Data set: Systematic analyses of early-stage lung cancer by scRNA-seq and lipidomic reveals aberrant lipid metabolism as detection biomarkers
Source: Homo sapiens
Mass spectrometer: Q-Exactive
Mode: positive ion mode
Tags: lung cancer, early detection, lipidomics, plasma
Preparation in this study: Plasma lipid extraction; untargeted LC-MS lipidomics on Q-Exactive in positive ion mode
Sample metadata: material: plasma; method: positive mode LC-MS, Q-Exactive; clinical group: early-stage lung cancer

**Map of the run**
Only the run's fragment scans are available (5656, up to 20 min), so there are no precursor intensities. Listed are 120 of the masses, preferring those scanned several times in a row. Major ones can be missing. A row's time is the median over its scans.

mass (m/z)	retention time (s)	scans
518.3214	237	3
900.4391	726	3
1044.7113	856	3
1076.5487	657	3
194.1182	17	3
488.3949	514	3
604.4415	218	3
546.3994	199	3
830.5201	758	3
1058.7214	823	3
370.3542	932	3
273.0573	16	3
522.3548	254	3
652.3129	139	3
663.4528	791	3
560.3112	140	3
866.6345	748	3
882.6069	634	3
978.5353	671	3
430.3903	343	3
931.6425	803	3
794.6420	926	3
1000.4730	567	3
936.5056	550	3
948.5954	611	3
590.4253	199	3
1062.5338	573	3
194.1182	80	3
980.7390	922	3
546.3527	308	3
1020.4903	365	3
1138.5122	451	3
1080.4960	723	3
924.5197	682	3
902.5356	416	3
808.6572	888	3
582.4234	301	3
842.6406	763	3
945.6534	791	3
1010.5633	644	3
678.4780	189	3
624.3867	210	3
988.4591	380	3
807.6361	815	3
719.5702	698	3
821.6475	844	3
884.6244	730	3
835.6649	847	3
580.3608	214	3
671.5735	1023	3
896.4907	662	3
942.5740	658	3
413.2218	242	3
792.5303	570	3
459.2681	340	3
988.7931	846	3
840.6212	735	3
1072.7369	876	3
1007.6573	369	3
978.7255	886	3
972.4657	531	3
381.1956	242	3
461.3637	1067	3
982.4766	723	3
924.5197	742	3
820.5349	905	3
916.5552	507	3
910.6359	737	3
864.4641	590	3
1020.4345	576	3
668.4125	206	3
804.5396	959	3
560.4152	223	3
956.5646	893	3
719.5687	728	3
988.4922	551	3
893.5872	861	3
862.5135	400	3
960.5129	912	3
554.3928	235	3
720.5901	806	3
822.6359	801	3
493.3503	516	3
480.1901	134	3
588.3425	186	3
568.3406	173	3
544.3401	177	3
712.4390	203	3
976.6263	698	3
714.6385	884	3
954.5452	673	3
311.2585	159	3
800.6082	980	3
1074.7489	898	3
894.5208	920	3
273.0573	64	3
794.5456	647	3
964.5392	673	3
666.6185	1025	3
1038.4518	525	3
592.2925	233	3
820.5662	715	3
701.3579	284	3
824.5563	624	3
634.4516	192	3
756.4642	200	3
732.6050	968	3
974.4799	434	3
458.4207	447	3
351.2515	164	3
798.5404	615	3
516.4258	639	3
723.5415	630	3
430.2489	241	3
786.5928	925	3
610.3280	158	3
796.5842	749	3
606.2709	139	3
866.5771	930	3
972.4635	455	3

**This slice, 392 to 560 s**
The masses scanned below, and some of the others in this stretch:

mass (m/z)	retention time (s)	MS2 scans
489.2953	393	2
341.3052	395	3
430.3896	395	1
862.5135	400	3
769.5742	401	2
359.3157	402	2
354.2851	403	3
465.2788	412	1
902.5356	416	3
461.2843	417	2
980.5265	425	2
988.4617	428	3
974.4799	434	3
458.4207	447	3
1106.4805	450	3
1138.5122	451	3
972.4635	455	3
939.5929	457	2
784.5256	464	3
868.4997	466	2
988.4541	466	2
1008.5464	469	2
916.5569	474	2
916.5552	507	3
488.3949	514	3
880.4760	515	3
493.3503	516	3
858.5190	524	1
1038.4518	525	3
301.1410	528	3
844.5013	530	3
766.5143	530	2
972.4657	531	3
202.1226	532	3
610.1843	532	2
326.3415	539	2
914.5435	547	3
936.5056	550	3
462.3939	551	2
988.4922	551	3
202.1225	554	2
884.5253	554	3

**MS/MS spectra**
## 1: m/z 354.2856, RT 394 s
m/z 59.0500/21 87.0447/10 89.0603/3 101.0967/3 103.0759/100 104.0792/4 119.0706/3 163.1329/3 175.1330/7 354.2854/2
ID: Likely formula C17H36O6 ([M+NH4]+, ion C17H40NO6+). Likely class: Organooxygen compounds.
Structure candidates for C17H36O6 [M+NH4]+, most likely first:
- CCCCOCCOCCOCOCCOCCOCCCC: 42%
- other: 58%
Annotated peaks:
- 59.0500 C3H7O+
- 87.0447 C4H7O2+
- 103.0759 C5H11O2+
- 175.1330 C9H19O3+
- 354.2854 C17H40NO6+ (precursor)

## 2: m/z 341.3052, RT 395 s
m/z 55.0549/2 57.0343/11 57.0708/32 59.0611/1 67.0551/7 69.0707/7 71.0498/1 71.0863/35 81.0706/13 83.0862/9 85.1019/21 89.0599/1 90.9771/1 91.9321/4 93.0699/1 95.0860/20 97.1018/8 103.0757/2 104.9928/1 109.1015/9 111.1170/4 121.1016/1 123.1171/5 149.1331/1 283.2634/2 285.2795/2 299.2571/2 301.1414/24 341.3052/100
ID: The ion is C21H41O3+. Likely class: Glycerolipids. May be an in-source fragment.
Annotated peaks:
- 55.0549 C4H7+
- 57.0343 C3H5O+
- 57.0708 C4H9+
- 67.0551 C5H7+
- 69.0707 C5H9+
- 71.0863 C5H11+
- 81.0706 C6H9+
- 83.0862 C6H11+
- 85.1019 C6H13+
- 95.0860 C7H11+
- 97.1018 C7H13+
- 103.0757 C5H11O2+
- 109.1015 C8H13+
- 111.1170 C8H15+
- 123.1171 C9H15+
- 283.2634 C18H35O2+ (C3H6O lost)
- 285.2795 C18H37O2+ (C3H4O lost)
- 299.2571 C18H35O3+ (C3H6 lost)
- 341.3052 C21H41O3+ (precursor)

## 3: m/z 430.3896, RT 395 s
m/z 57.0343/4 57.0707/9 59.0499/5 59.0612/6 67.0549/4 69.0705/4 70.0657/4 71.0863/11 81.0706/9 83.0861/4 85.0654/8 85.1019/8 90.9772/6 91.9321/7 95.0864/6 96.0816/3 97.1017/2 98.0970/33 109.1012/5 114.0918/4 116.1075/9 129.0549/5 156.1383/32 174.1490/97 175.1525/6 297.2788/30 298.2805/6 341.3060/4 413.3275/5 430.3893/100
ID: Likely formula C25H51NO4 ([M+H]+, ion C25H52NO4+). Likely class: Fatty Acyls.
Structure candidates for C25H51NO4 [M+H]+, most likely first:
- CCCCCCCCCCCCCCCC(=O)OC(C)CN(CC(C)O)CC(C)O (in silico): 19%
- other: 81%
Annotated peaks:
- 57.0343 C3H5O+
- 57.0707 C4H9+
- 59.0499 C3H7O+
- 69.0705 C5H9+
- 71.0863 C5H11+
- 81.0706 C6H9+
- 83.0861 C6H11+
- 85.0654 C5H9O+
- 85.1019 C6H13+
- 95.0864 C7H11+
- 98.0970 C6H12N+
- 109.1012 C8H13+
- 116.1075 C6H14NO+
- 129.0549 C6H9O3+
- 156.1383 C9H18NO+
- 174.1490 C9H20NO2+
- 297.2788 C19H37O2+
- 341.3060 C21H41O3+ (C4H11NO lost)
- 430.3893 C25H52NO4+ (precursor)

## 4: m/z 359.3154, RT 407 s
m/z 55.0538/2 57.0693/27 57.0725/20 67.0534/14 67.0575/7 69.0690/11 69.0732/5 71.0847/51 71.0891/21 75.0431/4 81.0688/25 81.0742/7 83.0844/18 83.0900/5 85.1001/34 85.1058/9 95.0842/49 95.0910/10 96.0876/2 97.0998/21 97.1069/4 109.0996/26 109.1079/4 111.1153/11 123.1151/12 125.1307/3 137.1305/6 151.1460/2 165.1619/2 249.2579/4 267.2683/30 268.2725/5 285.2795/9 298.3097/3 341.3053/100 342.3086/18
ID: Tentative composition C21H43O4+. Another ion of the same compound would help confirm this.

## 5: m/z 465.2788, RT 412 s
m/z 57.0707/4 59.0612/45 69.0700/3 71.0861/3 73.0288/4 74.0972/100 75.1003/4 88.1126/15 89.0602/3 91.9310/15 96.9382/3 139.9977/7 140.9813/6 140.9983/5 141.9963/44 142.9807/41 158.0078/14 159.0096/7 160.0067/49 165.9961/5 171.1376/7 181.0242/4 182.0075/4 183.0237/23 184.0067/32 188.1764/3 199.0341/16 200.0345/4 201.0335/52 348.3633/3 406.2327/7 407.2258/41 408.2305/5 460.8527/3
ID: Formula candidates: C25H41N2O4S+ 0.18. Fragments with one fitting formula: 88.1126 C5H14N+, 74.0972 C4H12N+, 59.0612 C2H7N2+.

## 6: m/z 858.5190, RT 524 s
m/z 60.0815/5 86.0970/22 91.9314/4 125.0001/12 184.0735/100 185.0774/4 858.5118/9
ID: Fragments with one fitting formula: 86.0970 C5H12N+, 60.0815 C3H10N+.

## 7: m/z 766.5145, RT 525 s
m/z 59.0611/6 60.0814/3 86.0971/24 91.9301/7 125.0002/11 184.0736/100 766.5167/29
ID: Fragments with one fitting formula: 86.0971 C5H12N+, 59.0611 C2H7N2+.

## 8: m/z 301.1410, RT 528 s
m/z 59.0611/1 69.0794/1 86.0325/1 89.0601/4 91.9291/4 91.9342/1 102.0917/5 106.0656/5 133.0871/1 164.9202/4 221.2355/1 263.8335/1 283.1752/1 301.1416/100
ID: Fragments with one fitting formula: 106.0656 C7H8N+, 89.0601 C4H9O2+, 59.0611 C2H7N2+. Often a marker: 89.0601 (polyethylene glycol unit); isomers are possible.

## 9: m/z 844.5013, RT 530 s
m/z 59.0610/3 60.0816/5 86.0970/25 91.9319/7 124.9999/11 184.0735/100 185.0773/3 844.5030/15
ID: Fragments with one fitting formula: 86.0970 C5H12N+, 60.0816 C3H10N+.

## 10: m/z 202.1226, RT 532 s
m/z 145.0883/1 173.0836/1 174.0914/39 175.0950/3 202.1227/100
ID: [M+H]+ of C13H15NO; best candidate, uncertain: 6-ethoxy-2,4-dimethylquinoline, CCOc1ccc2nc(C)cc(C)c2c1.
Structure candidates for C13H15NO [M+H]+, most likely first:
- 6-ethoxy-2,4-dimethylquinoline, CCOc1ccc2nc(C)cc(C)c2c1: 66%
- other: 34%
Annotated peaks:
- 174.0914 C11H12NO+ (C2H4 lost)
- 202.1227 C13H16NO+ (precursor)

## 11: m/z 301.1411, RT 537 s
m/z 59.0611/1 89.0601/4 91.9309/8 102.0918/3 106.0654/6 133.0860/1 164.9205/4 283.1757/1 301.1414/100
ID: Fragments with one fitting formula: 106.0654 C7H8N+, 89.0601 C4H9O2+, 59.0611 C2H7N2+. Often a marker: 89.0601 (polyethylene glycol unit); isomers are possible.

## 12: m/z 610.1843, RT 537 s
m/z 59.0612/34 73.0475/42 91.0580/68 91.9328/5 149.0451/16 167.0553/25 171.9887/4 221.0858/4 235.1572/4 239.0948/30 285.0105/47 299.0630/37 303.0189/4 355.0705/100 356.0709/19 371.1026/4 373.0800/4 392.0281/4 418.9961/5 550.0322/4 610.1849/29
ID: Reads as siloxane background ion.

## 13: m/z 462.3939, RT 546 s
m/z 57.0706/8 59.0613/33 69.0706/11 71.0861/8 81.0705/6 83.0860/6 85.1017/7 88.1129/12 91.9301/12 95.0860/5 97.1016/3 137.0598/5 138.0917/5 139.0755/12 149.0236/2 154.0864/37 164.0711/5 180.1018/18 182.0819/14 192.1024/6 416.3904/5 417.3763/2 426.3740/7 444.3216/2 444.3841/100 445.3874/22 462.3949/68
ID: Tentative composition C29H52NO3+. This scan alone may not settle the call.
Annotated peaks:
- 57.0706 C4H9+
- 69.0706 C5H9+
- 71.0861 C5H11+
- 81.0705 C6H9+
- 83.0860 C6H11+
- 85.1017 C6H13+
- 88.1129 C5H14N+
- 95.0860 C7H11+
- 137.0598 C8H9O2+
- 138.0917 C8H12NO+
- 139.0755 C8H11O2+
- 154.0864 C8H12NO2+
- 164.0711 C9H10NO2+
- 180.1018 C10H14NO2+
- 182.0819 C9H12NO3+
- 192.1024 C11H14NO2+
- 416.3904 C28H50NO+ (CH2O2 lost)
- 426.3740 C29H48NO+ (2 H2O lost)
- 444.3841 C29H50NO2+ (H2O lost)
- 462.3949 C29H52NO3+ (precursor)

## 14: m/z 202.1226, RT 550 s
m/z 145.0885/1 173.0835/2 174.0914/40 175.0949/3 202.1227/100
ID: [M+H]+ of C13H15NO; best candidate, uncertain: 6-ethoxy-2,4-dimethylquinoline, CCOc1ccc2nc(C)cc(C)c2c1. Likely class: Quinolines and derivatives.
Structure candidates for C13H15NO [M+H]+, most likely first:
- 6-ethoxy-2,4-dimethylquinoline, CCOc1ccc2nc(C)cc(C)c2c1: 67%
- other: 33%
Annotated peaks:
- 174.0914 C11H12NO+ (C2H4 lost)
- 202.1227 C13H16NO+ (precursor)

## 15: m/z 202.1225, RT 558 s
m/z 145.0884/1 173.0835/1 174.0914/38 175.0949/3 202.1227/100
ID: [M+H]+ of C13H15NO; best candidate, uncertain: 6-ethoxy-2,4-dimethylquinoline, CCOc1ccc2nc(C)cc(C)c2c1. Likely class: Quinolines and derivatives.
Structure candidates for C13H15NO [M+H]+, most likely first:
- 6-ethoxy-2,4-dimethylquinoline, CCOc1ccc2nc(C)cc(C)c2c1: 67%
- other: 33%
Annotated peaks:
- 174.0914 C11H12NO+ (C2H4 lost)
- 202.1227 C13H16NO+ (precursor)

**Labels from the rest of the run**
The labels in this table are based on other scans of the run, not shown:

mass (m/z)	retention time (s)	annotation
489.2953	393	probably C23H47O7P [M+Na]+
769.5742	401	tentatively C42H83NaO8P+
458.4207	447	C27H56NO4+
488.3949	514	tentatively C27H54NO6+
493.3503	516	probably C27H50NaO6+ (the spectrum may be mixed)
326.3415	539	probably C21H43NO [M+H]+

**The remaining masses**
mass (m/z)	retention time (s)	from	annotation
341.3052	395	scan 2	C21H41O3+
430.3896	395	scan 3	probably C25H51NO4 [M+H]+
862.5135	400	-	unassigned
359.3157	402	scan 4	tentatively C21H43O4+
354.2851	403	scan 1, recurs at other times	probably C17H36O6 [M+NH4]+ (perhaps background, or a peak's tail)
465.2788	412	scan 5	unassigned
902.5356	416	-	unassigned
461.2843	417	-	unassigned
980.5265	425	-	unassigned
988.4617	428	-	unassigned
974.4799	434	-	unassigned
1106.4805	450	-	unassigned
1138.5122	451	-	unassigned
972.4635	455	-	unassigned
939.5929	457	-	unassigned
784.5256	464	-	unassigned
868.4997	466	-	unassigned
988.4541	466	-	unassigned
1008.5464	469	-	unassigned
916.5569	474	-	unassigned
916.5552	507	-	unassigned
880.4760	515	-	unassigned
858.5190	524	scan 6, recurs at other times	unassigned (perhaps background, or a peak's tail)
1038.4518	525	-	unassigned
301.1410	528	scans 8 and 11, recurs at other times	unassigned (perhaps background, or a peak's tail)
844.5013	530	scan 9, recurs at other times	unassigned (perhaps background, or a peak's tail)
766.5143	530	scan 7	unassigned
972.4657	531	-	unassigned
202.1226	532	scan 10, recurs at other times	tentatively 6-ethoxy-2,4-dimethylquinoline, C13H15NO [M+H]+ (perhaps background, or a peak's tail)
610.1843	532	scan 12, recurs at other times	probably a siloxane background ion (perhaps background, or a peak's tail)
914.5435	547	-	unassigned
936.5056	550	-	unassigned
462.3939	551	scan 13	tentatively C29H52NO3+
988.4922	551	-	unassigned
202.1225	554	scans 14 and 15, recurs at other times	tentatively 6-ethoxy-2,4-dimethylquinoline, C13H15NO [M+H]+ (perhaps background, or a peak's tail)
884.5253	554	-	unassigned